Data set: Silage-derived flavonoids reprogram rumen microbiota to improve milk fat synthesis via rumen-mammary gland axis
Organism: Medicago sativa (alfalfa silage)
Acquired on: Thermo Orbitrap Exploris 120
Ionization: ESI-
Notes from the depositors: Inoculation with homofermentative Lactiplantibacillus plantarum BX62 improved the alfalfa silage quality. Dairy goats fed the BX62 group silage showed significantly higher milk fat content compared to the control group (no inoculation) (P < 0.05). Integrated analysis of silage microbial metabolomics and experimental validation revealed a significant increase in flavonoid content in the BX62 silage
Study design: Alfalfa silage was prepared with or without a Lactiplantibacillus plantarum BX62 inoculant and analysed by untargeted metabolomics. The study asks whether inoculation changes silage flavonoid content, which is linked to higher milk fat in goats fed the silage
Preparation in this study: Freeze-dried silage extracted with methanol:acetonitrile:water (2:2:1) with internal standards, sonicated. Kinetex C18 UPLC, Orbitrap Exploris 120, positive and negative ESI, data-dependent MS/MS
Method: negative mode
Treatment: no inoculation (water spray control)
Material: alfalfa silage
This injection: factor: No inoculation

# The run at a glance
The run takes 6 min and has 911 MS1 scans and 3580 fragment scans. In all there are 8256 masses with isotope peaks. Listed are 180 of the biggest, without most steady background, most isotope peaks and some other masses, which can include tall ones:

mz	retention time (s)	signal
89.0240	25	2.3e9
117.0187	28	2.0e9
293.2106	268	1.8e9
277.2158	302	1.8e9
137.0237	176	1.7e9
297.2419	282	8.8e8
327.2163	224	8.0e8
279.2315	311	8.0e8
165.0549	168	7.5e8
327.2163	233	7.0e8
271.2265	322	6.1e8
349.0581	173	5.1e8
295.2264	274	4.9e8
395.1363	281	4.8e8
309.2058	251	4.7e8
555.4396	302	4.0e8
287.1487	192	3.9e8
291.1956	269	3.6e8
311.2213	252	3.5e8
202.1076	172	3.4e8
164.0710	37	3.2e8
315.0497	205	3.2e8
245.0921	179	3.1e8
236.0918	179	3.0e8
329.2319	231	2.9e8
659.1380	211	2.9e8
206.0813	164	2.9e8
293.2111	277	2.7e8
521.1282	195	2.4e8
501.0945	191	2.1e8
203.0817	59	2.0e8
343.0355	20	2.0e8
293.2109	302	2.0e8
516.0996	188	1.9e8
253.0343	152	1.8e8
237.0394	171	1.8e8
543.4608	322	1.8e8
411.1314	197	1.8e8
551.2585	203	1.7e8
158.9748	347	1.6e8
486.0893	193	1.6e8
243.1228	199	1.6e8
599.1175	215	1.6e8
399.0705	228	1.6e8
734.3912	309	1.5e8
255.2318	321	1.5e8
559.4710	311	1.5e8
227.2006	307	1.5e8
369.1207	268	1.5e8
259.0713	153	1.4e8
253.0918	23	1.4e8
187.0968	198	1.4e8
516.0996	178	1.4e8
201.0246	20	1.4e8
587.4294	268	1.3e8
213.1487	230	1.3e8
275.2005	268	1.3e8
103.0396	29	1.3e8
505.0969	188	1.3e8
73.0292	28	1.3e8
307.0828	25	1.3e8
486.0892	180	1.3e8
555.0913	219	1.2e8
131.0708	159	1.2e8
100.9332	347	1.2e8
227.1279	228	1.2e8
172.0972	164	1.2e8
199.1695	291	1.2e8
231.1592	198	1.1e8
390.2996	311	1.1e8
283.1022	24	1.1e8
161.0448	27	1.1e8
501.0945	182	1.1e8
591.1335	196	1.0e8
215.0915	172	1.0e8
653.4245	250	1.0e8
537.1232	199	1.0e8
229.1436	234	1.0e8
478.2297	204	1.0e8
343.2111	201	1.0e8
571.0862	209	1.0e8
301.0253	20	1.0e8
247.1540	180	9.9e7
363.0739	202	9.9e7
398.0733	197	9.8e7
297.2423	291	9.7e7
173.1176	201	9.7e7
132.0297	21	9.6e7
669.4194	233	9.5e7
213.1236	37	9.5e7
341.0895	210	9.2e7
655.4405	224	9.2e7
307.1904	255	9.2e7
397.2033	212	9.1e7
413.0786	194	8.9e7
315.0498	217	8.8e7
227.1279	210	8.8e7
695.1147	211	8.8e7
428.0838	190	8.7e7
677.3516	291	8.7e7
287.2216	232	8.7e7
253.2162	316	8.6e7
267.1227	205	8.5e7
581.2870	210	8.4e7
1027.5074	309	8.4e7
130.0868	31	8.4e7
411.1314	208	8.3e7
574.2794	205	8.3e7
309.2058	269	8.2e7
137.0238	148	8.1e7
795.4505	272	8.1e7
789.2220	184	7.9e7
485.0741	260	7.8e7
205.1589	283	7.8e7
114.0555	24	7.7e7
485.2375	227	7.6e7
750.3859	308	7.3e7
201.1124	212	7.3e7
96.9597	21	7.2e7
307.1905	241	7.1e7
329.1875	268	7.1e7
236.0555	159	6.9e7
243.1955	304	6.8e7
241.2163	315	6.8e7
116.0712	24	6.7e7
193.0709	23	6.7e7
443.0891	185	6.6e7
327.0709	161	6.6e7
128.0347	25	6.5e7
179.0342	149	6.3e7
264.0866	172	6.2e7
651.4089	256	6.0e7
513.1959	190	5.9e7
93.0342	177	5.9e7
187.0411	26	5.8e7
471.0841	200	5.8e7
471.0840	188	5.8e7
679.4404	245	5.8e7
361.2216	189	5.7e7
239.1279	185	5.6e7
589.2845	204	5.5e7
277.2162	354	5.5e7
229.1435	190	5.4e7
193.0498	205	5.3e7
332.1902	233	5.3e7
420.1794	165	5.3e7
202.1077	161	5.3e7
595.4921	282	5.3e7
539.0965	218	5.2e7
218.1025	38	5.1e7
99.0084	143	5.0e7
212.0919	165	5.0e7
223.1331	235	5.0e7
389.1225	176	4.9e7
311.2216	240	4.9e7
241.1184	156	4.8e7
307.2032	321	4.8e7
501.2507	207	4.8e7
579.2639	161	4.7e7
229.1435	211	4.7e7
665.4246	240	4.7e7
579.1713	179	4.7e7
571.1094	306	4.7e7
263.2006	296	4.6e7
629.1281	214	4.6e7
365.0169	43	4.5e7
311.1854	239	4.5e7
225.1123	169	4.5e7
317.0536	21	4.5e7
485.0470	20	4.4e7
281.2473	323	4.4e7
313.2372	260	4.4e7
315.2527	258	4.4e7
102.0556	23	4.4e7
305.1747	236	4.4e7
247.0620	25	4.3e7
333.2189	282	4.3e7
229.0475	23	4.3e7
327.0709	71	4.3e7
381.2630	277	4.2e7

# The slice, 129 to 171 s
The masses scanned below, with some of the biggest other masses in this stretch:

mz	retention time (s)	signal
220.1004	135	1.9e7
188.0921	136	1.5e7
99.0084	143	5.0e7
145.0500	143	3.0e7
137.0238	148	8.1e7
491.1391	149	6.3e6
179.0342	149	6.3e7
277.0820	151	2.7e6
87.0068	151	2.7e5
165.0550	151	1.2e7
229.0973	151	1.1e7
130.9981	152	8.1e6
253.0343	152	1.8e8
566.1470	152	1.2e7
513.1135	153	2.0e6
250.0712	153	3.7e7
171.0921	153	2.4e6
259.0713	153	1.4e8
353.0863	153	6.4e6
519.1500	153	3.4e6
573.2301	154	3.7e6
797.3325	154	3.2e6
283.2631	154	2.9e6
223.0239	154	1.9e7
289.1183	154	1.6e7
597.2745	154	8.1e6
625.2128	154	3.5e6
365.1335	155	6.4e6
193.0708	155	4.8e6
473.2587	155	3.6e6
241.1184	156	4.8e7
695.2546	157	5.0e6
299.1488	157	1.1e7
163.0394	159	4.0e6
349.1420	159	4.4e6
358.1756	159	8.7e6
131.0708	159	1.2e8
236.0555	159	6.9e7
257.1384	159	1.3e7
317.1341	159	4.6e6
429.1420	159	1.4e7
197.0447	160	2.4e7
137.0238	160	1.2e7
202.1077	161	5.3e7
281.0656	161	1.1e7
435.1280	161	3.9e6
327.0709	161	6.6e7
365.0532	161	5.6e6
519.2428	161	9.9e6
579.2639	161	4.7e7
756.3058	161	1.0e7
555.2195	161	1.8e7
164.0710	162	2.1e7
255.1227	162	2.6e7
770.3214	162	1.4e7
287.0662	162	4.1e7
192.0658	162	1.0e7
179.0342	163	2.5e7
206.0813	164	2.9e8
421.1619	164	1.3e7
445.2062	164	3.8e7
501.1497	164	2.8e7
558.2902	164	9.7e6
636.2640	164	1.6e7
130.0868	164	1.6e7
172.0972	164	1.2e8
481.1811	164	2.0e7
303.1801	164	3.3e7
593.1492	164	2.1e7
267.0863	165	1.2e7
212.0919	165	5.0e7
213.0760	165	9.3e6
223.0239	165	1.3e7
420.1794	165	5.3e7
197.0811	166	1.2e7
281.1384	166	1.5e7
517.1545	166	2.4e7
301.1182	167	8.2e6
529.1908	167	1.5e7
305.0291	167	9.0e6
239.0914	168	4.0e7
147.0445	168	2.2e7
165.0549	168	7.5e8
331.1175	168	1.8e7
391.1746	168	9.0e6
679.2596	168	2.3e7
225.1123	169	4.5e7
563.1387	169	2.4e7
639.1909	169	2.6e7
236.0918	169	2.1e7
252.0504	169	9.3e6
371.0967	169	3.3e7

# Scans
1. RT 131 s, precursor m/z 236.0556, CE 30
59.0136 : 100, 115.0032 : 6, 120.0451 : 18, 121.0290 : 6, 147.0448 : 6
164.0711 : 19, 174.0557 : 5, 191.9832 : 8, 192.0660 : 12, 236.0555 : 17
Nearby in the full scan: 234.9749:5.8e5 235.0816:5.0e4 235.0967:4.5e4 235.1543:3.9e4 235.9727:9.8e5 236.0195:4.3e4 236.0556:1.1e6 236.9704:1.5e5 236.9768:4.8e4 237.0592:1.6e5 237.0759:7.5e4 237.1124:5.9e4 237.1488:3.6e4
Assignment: Likely formula C11H11NO5 ([M-H]-, ion C11H10NO5-). (p = 0.91).
Assigned peaks: 59.0136: C2H3O2-; 115.0032: C4H3O4-; 120.0451: C7H6NO-; 121.0290: C7H5O2-; 147.0448: C9H7O2-; 164.0711: C9H10NO2-; 174.0557: C10H8NO2-; 192.0660: C10H10NO3-; 236.0555: C11H10NO5- precursor

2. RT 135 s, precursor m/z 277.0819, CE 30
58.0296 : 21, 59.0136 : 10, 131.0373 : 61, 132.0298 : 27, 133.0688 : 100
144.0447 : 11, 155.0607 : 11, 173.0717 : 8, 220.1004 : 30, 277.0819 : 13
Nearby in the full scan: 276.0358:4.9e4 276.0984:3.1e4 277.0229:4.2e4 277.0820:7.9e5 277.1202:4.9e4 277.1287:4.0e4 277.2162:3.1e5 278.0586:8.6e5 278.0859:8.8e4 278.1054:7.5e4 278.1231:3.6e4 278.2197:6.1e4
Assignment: Best ion formula, uncertain: C13H13N2O5-. This scan alone may not settle the call. (p = 0.76).
Assigned peaks: 58.0296: C2H4NO-; 59.0136: C2H3O2-; 131.0373: C8H5NO-•; 132.0298: C4H6NO4-; 144.0447: C9H6NO-; 155.0607: C10H7N2-; 173.0717: C10H9N2O-; 277.0819: C13H13N2O5- precursor

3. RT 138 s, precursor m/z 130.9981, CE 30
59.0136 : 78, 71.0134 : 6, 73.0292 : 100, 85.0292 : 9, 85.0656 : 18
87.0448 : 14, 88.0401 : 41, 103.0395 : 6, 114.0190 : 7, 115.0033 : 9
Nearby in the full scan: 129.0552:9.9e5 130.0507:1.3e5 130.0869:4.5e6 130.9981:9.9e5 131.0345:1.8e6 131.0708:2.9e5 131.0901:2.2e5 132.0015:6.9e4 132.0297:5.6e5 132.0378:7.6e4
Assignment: Likely formula C4H4O5 ([M-H]-, ion C4H3O5-). The spectrum may be mixed.

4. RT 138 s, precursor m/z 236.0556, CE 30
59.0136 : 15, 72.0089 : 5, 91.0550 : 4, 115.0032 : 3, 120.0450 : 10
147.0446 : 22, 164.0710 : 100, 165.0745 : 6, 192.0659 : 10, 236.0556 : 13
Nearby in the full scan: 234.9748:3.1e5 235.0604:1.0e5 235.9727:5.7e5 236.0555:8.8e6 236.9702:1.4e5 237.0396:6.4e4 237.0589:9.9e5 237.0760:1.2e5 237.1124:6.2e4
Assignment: Tentatively N-(carboxycarbonyl)-phenylalanine, O=C(O)C(=O)NC(Cc1ccccc1)C(=O)O (C11H11NO5, [M-H]-). (p = 0.69). Class: Carboxylic acids and derivatives.
Assigned peaks: 59.0136: C2H3O2-; 72.0089: C2H2NO2-; 120.0450: C7H6NO-; 147.0446: C9H7O2-; 164.0710: C9H10NO2-; 192.0659: C10H10NO3-; 236.0556: C11H10NO5- precursor
Chance of each structure for C11H11NO5 [M-H]-: N-(carboxycarbonyl)-phenylalanine, O=C(O)C(=O)NC(Cc1ccccc1)C(=O)O: 0.69; none of these: 0.31

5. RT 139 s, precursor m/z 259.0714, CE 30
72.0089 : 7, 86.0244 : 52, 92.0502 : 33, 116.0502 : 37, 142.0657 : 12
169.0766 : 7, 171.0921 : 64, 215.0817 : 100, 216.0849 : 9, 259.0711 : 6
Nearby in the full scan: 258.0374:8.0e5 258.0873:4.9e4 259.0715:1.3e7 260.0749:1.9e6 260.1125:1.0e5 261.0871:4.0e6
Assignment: Tentatively O=C(O)C1Cc2c([nH]c3ccccc23)C(C(=O)O)N1 (C13H12N2O4, [M-H]-). (p = 0.64). Class: Harmala alkaloids.
Assigned peaks: 72.0089: C2H2NO2-; 86.0244: C3H4NO2-; 92.0502: C6H6N-; 116.0502: C8H6N-; 142.0657: C10H8N-; 169.0766: C11H9N2-; 171.0921: C11H11N2-; 215.0817: C12H11N2O2-; 259.0711: C13H11N2O4- precursor
Chance of each structure for C13H12N2O4 [M-H]-: O=C(O)C1Cc2c([nH]c3ccccc23)C(C(=O)O)N1: 0.64; none of these: 0.36

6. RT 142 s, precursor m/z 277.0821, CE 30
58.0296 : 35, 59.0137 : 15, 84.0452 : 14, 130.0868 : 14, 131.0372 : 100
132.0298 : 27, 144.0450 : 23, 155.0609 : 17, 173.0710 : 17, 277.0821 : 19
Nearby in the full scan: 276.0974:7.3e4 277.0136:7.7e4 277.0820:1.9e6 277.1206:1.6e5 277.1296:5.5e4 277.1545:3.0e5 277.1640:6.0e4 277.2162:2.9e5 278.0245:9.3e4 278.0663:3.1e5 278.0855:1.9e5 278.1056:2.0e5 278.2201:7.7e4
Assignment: Best ion formula, uncertain: C13H13N2O5-. (p = 0.77).
Assigned peaks: 58.0296: C2H4NO-; 59.0137: C2H3O2-; 84.0452: C4H6NO-; 131.0372: C8H5NO-•; 132.0298: C4H6NO4-; 144.0450: C9H6NO-; 155.0609: C10H7N2-; 173.0710: C10H9N2O-; 277.0821: C13H13N2O5- precursor

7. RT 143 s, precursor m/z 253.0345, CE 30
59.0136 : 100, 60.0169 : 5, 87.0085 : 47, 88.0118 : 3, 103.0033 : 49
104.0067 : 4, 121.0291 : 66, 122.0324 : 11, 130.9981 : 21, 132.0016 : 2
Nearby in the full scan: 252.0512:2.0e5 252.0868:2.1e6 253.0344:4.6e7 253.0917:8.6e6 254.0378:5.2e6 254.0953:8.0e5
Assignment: Ion formula C11H9O7-; adduct and structure open. (p = 1.00). Class: Benzene and substituted derivatives.
Assigned peaks: 59.0136: C2H3O2-; 87.0085: C3H3O3-; 103.0033: C3H3O4-; 121.0291: C7H5O2-; 130.9981: C4H3O5-

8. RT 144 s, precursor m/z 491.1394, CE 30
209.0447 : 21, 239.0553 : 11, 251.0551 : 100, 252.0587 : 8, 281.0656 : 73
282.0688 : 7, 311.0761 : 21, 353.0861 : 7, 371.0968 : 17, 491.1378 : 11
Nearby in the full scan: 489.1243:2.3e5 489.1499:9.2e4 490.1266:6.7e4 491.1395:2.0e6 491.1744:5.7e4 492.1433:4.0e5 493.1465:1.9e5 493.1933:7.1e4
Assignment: Ion formula C20H27O14-; adduct and structure open. (p = 1.00). Class: Organooxygen compounds.
Assigned peaks: 209.0447: C10H9O5-; 239.0553: C11H11O6-; 251.0551: C12H11O6-; 281.0656: C13H13O7-; 311.0761: C14H15O8-; 353.0861: C16H17O9-; 371.0968: C16H19O10-; 491.1378: C20H27O14- precursor

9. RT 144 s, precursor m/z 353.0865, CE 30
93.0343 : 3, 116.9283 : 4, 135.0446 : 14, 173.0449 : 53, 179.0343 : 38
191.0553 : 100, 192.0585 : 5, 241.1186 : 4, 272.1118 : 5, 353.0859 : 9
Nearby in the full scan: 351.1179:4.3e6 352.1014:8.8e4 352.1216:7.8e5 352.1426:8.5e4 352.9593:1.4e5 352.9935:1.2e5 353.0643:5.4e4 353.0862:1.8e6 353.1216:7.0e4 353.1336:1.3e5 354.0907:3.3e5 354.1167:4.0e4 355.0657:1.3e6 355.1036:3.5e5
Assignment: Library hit: Cryptochlorogenic acid; C16H18O9; [M-H]-; O=C(C=Cc1ccc(O)c(O)c1)OC1C(O)CC(O)(C(=O)O)CC1O.
Assigned peaks: 93.0343: C6H5O-; 135.0446: C8H7O2-; 173.0449: C7H9O5-; 179.0343: C9H7O4- caffeate; 191.0553: C7H11O6- quinate; 353.0859: C16H17O9- precursor

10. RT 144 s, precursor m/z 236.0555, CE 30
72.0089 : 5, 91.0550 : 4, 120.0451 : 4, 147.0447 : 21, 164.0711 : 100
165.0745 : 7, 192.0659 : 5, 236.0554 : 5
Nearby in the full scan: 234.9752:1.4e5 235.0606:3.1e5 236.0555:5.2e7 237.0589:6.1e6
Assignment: Ion formula C11H10NO5-; adduct and structure open. (p = 1.00). Class: Carboxylic acids and derivatives.
Assigned peaks: 72.0089: C2H2NO2-; 120.0451: C7H6NO-; 147.0447: C9H7O2-; 164.0711: C9H10NO2-; 192.0659: C10H10NO3-; 236.0554: C11H10NO5- precursor

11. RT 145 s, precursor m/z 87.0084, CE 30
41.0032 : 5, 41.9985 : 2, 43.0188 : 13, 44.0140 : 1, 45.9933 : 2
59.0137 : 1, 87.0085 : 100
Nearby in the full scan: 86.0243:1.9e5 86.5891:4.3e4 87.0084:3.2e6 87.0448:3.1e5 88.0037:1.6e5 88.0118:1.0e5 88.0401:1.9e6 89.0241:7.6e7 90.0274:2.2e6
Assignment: Ion formula C3H3O3-; adduct and structure open. (p = 1.00).
Assigned peaks: 41.0032: C2HO-; 43.0188: C2H3O-; 59.0137: C2H3O2-; 87.0085: C3H3O3- precursor

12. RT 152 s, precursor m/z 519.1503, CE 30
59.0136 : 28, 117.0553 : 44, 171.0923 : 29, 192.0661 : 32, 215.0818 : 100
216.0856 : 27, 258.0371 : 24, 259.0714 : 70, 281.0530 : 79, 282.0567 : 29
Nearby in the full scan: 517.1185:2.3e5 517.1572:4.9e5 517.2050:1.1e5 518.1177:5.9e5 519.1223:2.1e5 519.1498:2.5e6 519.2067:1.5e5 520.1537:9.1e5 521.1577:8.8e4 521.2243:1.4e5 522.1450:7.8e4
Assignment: This mass peaks at the same time as that of scan 5, and the two masses fit one molecule, C13H12N2O4, as [M-H]- there and [2M-H]- here. So this ion is probably C26H23N4O8-.
Assigned peaks: 59.0136: C2H3O2-; 117.0553: C5H9O3-; 171.0923: C11H11N2-; 192.0661: C10H10NO3-; 215.0818: C12H11N2O2-; 258.0371: C10H10O8-•; 259.0714: C13H11N2O4-; 281.0530: C12H11NO7-•

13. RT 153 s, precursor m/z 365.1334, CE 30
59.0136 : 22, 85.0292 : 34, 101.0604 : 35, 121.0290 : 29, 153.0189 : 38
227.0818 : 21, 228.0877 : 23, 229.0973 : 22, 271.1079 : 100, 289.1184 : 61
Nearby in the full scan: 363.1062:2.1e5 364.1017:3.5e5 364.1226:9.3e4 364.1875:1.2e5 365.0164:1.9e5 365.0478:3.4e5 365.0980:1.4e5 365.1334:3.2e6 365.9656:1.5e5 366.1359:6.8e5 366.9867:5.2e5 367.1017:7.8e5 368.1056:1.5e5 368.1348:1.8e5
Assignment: Best ion formula, uncertain: C17H21N2O7-. This ion alone may not settle the call. (p = 0.72).
Assigned peaks: 59.0136: C2H3O2-; 85.0292: C4H5O2-; 101.0604: C5H9O2-; 121.0290: C7H5O2-; 153.0189: C7H5O4-; 227.0818: C13H11N2O2-; 228.0877: C10H14NO5-; 229.0973: C13H13N2O2-; 271.1079: C15H15N2O3-; 289.1184: C15H17N2O4-

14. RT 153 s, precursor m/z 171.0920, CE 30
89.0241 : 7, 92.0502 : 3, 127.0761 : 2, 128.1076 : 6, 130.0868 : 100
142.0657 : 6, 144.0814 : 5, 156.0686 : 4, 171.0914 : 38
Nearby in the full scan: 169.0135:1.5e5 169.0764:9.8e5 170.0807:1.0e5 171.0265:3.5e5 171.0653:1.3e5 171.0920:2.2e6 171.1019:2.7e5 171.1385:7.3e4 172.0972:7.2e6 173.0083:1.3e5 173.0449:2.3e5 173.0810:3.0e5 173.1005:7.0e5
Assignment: This mass peaks at the same time as that of scan 5, which has this ion among its fragments, so it may be a piece formed before the scan. Without that clue: Small ions: 142.0657 C10H8N-. No formula scored well. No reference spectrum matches.

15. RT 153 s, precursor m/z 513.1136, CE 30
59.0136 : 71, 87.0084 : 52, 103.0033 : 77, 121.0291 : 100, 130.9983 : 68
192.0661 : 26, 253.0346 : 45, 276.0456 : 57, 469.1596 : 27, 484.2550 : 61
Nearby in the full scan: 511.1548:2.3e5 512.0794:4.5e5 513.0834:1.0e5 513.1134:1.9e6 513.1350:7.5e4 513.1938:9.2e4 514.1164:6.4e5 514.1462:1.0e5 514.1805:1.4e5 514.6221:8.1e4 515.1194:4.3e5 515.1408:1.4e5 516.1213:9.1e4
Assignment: Small ions: 103.0033 C3H3O4-, 87.0084 C3H3O3-, 59.0136 C2H3O2-. No formula scored well. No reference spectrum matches.

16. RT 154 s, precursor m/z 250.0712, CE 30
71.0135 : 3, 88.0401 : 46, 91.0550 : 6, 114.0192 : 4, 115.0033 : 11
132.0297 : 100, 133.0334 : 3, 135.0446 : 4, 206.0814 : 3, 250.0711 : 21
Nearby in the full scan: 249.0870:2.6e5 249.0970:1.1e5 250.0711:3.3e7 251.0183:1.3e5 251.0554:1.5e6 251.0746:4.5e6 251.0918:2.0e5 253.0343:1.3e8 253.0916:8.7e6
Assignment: Likely Phenylacetylaspartic acid, O=C(O)CC(NC(=O)Cc1ccccc1)C(=O)O (C12H13NO5, [M-H]-). (p = 0.85).
Assigned peaks: 88.0401: C3H6NO2-; 91.0550: C7H7-; 115.0033: C4H3O4-; 132.0297: C4H6NO4-; 135.0446: C8H7O2-; 250.0711: C12H12NO5- precursor
Chance of each structure for C12H13NO5 [M-H]-: Phenylacetylaspartic acid, O=C(O)CC(NC(=O)Cc1ccccc1)C(=O)O: 0.85; none of these: 0.15

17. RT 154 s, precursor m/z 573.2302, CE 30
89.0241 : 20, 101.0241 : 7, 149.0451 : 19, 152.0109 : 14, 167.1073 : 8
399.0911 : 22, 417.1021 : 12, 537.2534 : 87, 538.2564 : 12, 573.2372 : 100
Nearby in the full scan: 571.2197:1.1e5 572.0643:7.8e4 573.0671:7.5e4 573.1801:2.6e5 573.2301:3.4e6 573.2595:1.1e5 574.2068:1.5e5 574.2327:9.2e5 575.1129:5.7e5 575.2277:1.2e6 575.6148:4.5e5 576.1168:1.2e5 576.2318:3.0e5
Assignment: Mass differences fit HCl to 537.2534. Small ions: 167.1073 C10H15O2-, 149.0451 C5H9O5-, 101.0241 C4H5O3-, 89.0241 C3H5O3-. Commonly read as 89.0241 (lactate), though other structures fit. No formula scored well. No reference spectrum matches.

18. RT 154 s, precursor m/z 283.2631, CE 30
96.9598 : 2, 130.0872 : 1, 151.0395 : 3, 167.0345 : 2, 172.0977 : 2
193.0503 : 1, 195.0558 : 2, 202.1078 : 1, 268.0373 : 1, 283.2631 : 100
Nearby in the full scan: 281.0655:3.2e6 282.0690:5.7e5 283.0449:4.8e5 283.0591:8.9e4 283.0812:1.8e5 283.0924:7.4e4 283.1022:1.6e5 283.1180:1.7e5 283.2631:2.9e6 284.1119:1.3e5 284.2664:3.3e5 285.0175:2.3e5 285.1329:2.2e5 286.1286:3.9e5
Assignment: Likely formula C18H36O2 ([M-H]-, ion C18H35O2-).

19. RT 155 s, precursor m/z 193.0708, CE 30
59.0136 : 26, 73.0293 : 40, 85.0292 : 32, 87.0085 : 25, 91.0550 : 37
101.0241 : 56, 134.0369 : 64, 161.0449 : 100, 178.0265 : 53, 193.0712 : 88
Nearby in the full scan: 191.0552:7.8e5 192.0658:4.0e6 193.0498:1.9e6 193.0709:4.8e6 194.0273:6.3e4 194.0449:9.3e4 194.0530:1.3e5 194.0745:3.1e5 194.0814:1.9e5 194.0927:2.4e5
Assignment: [M-H]- of C7H14O6; probably Quebrachitol, COC1C(O)C(O)C(O)C(O)C1O or a near isomer. (p = 0.76). Class: Organooxygen compounds.
Assigned peaks: 59.0136: C2H3O2-; 73.0293: C3H5O2-; 85.0292: C4H5O2-; 87.0085: C3H3O3-; 101.0241: C4H5O3-; 161.0449: C6H9O5-; 193.0712: C7H13O6- precursor

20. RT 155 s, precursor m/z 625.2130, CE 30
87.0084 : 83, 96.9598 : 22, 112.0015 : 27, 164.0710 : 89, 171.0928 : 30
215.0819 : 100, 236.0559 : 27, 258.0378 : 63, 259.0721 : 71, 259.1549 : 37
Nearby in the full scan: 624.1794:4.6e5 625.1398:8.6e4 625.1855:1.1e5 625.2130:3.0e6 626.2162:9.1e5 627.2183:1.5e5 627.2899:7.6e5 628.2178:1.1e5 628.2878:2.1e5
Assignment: Small ions: 87.0084 C3H3O3-. No formula scored well. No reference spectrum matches.

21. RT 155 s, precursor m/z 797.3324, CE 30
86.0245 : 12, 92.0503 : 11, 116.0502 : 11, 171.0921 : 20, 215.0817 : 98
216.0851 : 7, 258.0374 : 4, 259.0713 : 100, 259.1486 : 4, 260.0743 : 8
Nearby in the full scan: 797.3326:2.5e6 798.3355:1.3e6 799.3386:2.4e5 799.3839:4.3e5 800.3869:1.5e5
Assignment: Small ions: 171.0921 C11H11N2-, 116.0502 C8H6N-, 92.0503 C6H6N-, 86.0245 C3H4NO2-. No formula scored well. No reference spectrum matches.

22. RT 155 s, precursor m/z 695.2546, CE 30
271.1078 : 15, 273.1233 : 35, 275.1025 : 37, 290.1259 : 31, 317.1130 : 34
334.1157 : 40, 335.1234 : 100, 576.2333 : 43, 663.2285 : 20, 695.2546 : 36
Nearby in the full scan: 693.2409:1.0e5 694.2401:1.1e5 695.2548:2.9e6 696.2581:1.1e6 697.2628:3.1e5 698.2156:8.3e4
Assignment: Mass differences fit CH4O to 663.2285. Candidate ion formulas, none certain: C34H39N4O12-, score 0.18. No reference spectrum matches.

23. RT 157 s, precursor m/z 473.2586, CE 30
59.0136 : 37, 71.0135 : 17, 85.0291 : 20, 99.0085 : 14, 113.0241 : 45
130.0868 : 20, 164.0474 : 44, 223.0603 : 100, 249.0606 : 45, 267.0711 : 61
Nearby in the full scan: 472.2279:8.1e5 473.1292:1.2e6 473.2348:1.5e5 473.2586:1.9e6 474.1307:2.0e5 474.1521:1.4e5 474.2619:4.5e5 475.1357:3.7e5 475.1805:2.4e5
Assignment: Small ions: 130.0868 C6H12NO2-, 113.0241 C5H5O3-, 99.0085 C4H3O3-, 85.0291 C4H5O2-, 71.0135 C3H3O2-, 59.0136 C2H3O2-. Commonly read as 113.0241 (hexuronic acid or hexose fragment), though other structures fit. No formula scored well. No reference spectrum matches.

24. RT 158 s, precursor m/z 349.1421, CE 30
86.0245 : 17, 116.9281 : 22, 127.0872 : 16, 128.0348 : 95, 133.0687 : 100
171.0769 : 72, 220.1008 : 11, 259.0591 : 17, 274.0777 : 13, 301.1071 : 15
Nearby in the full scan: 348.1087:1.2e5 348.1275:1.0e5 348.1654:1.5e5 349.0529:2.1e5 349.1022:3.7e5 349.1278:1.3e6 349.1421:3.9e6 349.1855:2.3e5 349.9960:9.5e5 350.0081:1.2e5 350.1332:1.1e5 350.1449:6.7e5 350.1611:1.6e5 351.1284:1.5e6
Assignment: Likely formula C14H26N2O6S ([M-H]-, ion C14H25N2O6S-). (p = 0.91). Class: Carboxylic acids and derivatives.
Assigned peaks: 86.0245: C3H4NO2-; 127.0872: C6H11N2O-; 128.0348: C5H6NO3-; 133.0687: C6H13OS-; 171.0769: C7H11N2O3-; 220.1008: C9H18NO3S-

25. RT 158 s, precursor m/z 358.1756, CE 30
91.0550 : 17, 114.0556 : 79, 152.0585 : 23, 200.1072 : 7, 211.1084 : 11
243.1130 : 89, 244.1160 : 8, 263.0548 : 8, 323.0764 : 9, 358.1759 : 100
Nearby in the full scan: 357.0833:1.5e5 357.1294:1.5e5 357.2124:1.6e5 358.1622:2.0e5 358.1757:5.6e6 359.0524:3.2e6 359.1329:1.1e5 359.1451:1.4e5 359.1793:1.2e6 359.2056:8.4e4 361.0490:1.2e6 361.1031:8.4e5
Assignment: Ion formula C19H24N3O4-; adduct and structure open. (p = 0.99). Class: Polypeptides.
Assigned peaks: 91.0550: C7H7-; 114.0556: C5H8NO2-; 152.0585: C7H8N2O2-•; 200.1072: C13H14NO-; 211.1084: C10H15N2O3-; 243.1130: C14H15N2O2-; 358.1759: C19H24N3O4- precursor

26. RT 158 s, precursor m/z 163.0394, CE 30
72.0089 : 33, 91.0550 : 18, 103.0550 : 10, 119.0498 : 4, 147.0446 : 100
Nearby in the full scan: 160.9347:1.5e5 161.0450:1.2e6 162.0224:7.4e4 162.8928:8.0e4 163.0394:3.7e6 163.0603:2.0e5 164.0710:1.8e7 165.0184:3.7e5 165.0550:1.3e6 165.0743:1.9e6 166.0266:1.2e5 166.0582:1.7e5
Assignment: Ion formula C9H7O3-; adduct and structure open.

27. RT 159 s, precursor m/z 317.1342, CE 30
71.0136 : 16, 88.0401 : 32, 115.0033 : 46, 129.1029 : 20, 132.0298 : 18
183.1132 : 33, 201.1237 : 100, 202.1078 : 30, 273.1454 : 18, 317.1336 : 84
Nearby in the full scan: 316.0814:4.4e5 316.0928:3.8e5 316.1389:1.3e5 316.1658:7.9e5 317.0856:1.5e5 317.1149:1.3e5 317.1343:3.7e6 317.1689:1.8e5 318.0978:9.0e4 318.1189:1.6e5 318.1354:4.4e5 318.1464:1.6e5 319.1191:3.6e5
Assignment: Ion formula C13H21N2O7-; adduct and structure open. (p = 1.00).
Assigned peaks: 71.0136: C3H3O2-; 88.0401: C3H6NO2-; 115.0033: C4H3O4-; 129.1029: C6H13N2O-; 132.0298: C4H6NO4-; 183.1132: C9H15N2O2-; 201.1237: C9H17N2O3-; 202.1078: C9H16NO4-; 273.1454: C12H21N2O5-; 317.1336: C13H21N2O7- precursor

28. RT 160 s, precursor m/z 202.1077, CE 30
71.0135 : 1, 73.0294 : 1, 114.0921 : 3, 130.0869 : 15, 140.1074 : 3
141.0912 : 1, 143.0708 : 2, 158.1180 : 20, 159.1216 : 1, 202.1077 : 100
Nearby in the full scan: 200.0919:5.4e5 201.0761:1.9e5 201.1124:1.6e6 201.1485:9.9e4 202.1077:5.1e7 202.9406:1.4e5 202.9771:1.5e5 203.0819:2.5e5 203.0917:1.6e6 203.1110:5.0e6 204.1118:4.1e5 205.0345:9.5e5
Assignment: Ion formula C9H16NO4-; adduct and structure open. (p = 1.00). Class: Carboxylic acids and derivatives.
Assigned peaks: 71.0135: C3H3O2-; 73.0294: C3H5O2-; 114.0921: C6H12NO-; 130.0869: C6H12NO2-; 140.1074: C8H14NO-; 141.0912: C8H13O2-; 143.0708: C7H11O3-; 158.1180: C8H16NO2-; 202.1077: C9H16NO4- precursor

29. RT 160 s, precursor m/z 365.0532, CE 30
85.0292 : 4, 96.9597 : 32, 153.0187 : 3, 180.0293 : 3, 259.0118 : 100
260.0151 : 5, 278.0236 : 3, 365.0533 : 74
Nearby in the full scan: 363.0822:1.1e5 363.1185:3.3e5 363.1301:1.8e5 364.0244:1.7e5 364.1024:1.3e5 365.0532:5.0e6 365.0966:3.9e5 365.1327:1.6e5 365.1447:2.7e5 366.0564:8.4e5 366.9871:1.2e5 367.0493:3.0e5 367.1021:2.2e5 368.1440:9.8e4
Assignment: Likely formula C13H18O10S ([M-H]-, ion C13H17O10S-). (p = 0.90).
Assigned peaks: 96.9597: HO4S-; 259.0118: C6H11O9S-; 365.0533: C13H17O10S- precursor

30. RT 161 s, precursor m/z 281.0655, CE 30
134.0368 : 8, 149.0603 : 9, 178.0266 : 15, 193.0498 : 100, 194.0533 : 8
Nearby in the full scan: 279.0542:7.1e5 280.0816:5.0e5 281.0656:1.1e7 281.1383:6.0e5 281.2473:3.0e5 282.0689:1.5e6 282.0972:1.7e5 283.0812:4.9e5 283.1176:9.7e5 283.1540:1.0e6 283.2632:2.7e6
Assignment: Likely formula C13H14O7 ([M-H]-, ion C13H13O7-). (p = 0.99).
Assigned peaks: 149.0603: C9H9O2-; 178.0266: C9H6O4-•; 193.0498: C10H9O4-

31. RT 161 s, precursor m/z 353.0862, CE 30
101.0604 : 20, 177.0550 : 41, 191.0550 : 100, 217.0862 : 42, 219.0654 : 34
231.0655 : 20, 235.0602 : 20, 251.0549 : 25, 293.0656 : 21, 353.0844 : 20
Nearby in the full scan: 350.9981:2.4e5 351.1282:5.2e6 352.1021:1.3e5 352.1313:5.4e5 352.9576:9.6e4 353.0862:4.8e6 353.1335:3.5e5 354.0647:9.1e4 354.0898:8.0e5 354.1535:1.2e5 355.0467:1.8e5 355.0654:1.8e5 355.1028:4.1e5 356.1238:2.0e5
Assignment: Ion formula C16H17O9-; adduct and structure open. (p = 1.00).
Assigned peaks: 101.0604: C5H9O2-; 177.0550: C10H9O3-; 191.0550: C7H11O6-; 217.0862: C13H13O3-; 219.0654: C12H11O4-; 231.0655: C13H11O4-; 235.0602: C12H11O5-; 251.0549: C12H11O6-; 293.0656: C14H13O7-; 353.0844: C16H17O9- precursor

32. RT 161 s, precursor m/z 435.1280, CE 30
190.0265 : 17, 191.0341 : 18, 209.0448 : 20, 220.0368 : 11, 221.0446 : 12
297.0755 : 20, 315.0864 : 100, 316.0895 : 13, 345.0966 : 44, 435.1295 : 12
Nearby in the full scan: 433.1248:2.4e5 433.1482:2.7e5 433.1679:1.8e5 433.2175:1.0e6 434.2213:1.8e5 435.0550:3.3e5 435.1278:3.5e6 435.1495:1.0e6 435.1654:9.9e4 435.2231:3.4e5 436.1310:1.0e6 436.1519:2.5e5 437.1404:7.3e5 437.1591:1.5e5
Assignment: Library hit: Coatlin A; C21H24O10; [M-H]-; O=C(c1ccc(O)c(C2OC(CO)C(O)C(O)C2O)c1O)C(O)Cc1ccc(O)cc1. Could also be O=C(Cc1ccc(O)cc1)C(O)c1ccc(O)c(C2OC(CO)C(O)C(O)C2O)c1O. Belongs to Phenylpropanoids and polyketides / Linear 1,3-diarylpropanoids.
Assigned peaks: 190.0265: C10H6O4-•; 191.0341: C10H7O4-; 209.0448: C10H9O5-; 220.0368: C11H8O5-•; 221.0446: C11H9O5-; 297.0755: C17H13O5-; 315.0864: C17H15O6-; 345.0966: C18H17O7-; 435.1295: C21H23O10- precursor

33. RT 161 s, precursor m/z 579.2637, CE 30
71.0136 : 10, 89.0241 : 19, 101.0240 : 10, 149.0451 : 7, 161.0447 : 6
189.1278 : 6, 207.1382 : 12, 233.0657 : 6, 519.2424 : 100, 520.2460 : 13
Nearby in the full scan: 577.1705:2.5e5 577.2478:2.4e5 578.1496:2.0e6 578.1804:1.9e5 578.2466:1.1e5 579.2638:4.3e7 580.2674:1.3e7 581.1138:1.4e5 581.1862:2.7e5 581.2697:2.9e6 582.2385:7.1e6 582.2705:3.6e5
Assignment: Ion formula C26H43O14-; adduct and structure open. (p = 1.00).
Assigned peaks: 71.0136: C3H3O2-; 89.0241: C3H5O3-; 101.0240: C4H5O3-; 149.0451: C5H9O5-; 161.0447: C6H9O5-; 189.1278: C13H17O-; 207.1382: C13H19O2-; 233.0657: C9H13O7-; 519.2424: C24H39O12-

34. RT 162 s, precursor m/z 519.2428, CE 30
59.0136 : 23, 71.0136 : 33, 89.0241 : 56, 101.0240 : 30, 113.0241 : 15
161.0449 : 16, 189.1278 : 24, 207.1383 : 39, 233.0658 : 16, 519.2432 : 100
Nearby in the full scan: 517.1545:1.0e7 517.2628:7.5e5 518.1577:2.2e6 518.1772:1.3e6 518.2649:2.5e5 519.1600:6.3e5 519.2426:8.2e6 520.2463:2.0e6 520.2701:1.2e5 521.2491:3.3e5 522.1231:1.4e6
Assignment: Comes out with scan 33, and the two masses fit one molecule, C24H40O12, as [M+CH3COO]- there and [M-H]- here. The ion is then C24H39O12-.
Assigned peaks: 59.0136: C2H3O2-; 71.0136: C3H3O2-; 89.0241: C3H5O3-; 101.0240: C4H5O3-; 113.0241: C5H5O3-; 161.0449: C6H9O5-; 189.1278: C13H17O-; 207.1383: C13H19O2-; 233.0658: C9H13O7-; 519.2432: C24H39O12- precursor

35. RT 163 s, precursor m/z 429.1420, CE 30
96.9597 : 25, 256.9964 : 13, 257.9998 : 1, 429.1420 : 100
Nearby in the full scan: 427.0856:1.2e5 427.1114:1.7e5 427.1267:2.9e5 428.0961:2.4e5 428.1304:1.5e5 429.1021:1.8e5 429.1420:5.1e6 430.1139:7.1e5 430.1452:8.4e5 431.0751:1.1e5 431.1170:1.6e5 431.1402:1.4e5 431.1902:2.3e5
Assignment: Likely formula C16H30O11S ([M-H]-, ion C16H29O11S-). (p = 0.78).
Assigned peaks: 96.9597: HO4S-; 256.9964: C6H9O9S-; 429.1420: C16H29O11S- precursor

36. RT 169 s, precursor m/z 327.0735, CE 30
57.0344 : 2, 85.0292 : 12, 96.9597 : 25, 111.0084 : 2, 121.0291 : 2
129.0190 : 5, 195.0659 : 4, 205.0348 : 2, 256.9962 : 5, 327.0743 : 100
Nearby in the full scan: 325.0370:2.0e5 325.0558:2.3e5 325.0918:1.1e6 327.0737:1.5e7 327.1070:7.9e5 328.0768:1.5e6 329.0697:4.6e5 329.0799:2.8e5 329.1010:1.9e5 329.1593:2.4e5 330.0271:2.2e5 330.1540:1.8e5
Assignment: Elutes with scan 30, and together they fit one molecule, C13H14O7, as [M-H]- there and [M+HCOO]- here. Without that clue: Candidate ion formulas, none certain: C11H19O9S-, score 0.56. The first would be C11H20O9S as [M-H]-. If C11H19O9S-: fragment formulas: 256.9962 C6H9O9S-, 205.0348 C7H9O7-, 195.0659 C10H11O4-, 129.0190 C5H5O4-, 121.0291 C7H5O2-, 111.0084 C5H3O3-, 96.9597 HO4S-, 85.0292 C4H5O2-, 57.0344 C3H5O-. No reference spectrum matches.

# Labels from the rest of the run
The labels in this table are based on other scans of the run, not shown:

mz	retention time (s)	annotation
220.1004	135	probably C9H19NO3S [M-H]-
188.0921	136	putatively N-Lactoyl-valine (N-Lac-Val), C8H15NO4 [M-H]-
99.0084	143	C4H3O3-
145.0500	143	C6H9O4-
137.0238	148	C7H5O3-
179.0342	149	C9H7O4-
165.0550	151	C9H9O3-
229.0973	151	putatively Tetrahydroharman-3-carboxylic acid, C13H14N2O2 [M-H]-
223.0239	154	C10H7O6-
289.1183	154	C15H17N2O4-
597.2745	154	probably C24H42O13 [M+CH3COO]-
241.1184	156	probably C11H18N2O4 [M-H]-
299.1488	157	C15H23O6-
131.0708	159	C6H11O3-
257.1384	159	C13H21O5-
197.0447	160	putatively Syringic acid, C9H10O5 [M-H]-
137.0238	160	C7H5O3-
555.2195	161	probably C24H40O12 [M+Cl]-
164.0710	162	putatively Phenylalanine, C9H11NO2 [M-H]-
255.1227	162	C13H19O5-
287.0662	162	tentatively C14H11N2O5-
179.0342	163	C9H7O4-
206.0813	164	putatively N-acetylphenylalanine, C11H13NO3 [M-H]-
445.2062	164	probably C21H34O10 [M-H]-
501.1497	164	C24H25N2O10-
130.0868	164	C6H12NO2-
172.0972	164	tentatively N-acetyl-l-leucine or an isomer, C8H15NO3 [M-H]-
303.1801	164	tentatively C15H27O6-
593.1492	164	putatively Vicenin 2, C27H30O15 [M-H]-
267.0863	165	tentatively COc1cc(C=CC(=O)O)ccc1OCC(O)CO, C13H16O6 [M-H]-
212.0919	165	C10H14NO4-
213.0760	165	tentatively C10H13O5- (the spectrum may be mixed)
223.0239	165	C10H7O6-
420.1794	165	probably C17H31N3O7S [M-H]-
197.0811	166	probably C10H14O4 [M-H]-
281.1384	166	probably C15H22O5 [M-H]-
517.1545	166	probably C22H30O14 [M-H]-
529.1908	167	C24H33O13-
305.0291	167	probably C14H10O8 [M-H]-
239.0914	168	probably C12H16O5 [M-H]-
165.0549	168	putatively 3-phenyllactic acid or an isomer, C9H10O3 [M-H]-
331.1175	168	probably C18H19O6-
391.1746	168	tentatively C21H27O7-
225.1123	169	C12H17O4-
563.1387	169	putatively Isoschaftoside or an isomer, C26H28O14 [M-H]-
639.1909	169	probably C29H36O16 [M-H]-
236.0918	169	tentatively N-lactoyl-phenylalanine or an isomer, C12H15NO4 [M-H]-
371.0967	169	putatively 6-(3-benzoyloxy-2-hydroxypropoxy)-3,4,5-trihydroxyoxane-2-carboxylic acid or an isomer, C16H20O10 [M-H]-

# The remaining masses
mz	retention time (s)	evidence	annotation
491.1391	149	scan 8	C20H27O14-
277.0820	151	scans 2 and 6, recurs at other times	tentatively C13H13N2O5- (perhaps background, or a peak's tail)
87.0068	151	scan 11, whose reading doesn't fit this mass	not assigned
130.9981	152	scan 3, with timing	C4H3O5-, probably an in-source fragment of the molecule that gives 253.0343 (C11H9O7-)
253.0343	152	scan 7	C11H9O7-
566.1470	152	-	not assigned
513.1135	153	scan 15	not assigned
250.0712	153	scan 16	likely Phenylacetylaspartic acid, C12H13NO5 [M-H]-
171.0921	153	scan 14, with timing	probably an in-source fragment of the molecule that gives 259.0713 (tentatively O=C(O)C1Cc2c([nH]c3ccccc23)C(C(=O)O)N1)
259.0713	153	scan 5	tentatively O=C(O)C1Cc2c([nH]c3ccccc23)C(C(=O)O)N1, C13H12N2O4 [M-H]-
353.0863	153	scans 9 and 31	putatively Cryptochlorogenic acid, C16H18O9 [M-H]-
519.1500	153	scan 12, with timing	probably [2M-H]- of the molecule that gives 259.0713 (tentatively O=C(O)C1Cc2c([nH]c3ccccc23)C(C(=O)O)N1)
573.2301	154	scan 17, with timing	probably [M+Cl]- of the molecule that gives 597.2745 (C24H42O13)
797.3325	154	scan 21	not assigned
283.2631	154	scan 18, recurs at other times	probably C18H36O2 [M-H]- (perhaps background, or a peak's tail)
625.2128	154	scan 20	not assigned
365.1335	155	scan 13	tentatively C17H21N2O7-
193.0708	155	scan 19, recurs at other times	likely Quebrachitol or an isomer, C7H14O6 [M-H]- (perhaps background, or a peak's tail)
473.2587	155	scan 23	not assigned
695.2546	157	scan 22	not assigned
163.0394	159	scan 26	probably C9H7O3-
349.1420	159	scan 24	probably C14H26N2O6S [M-H]-
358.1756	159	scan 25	C19H24N3O4-
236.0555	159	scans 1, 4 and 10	tentatively N-(carboxycarbonyl)-phenylalanine, C11H11NO5 [M-H]-
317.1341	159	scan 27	C13H21N2O7-
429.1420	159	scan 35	probably C16H30O11S [M-H]-
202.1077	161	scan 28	C9H16NO4-
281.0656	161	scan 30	probably C13H14O7 [M-H]-
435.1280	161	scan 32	putatively Coatlin A or an isomer, C21H24O10 [M-H]-
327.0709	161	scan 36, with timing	probably [M+HCOO]- of the molecule that gives 281.0656 (C13H14O7)
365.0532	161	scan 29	probably C13H18O10S [M-H]-
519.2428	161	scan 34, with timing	probably [M-H]- of the molecule that gives 555.2195 (C24H40O12)
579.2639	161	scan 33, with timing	probably [M+CH3COO]- of the molecule that gives 555.2195 (C24H40O12)
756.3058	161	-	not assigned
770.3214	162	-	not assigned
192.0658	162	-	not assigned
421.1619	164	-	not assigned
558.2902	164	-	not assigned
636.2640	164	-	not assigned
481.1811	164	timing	probably [M+Cl]- of the molecule that gives 445.2062 (C21H34O10)
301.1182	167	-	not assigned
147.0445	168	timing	probably [M-H-H2O]- of the molecule that gives 165.0549 (putatively 3-phenyllactic acid or an isomer)
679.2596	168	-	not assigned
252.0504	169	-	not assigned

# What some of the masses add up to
- At 153 s, 3 masses probably come from one molecule, tentatively O=C(O)C1Cc2c([nH]c3ccccc23)C(C(=O)O)N1 (C13H12N2O4): 259.0713 [M-H]-, 519.1500 [2M-H]- and 171.0921 fragment.
- At 154 s, 2 masses probably come from one molecule, C24H42O13: 597.2745 [M+CH3COO]- and 573.2301 [M+Cl]-.
- At 161 s, 2 masses probably come from one molecule, C13H14O7: 281.0656 [M-H]- and 327.0709 [M+HCOO]-.
- At 161 s, 3 masses probably come from one molecule, C24H40O12: 555.2195 [M+Cl]-, 519.2428 [M-H]- and 579.2639 [M+CH3COO]-.
- At 164 s, 2 masses probably come from one molecule, C21H34O10: 445.2062 [M-H]- and 481.1811 [M+Cl]-.
- At 168 s, 2 masses probably come from one molecule, putatively 3-phenyllactic acid or an isomer (C9H10O3): 165.0549 [M-H]- and 147.0445 [M-H-H2O]-.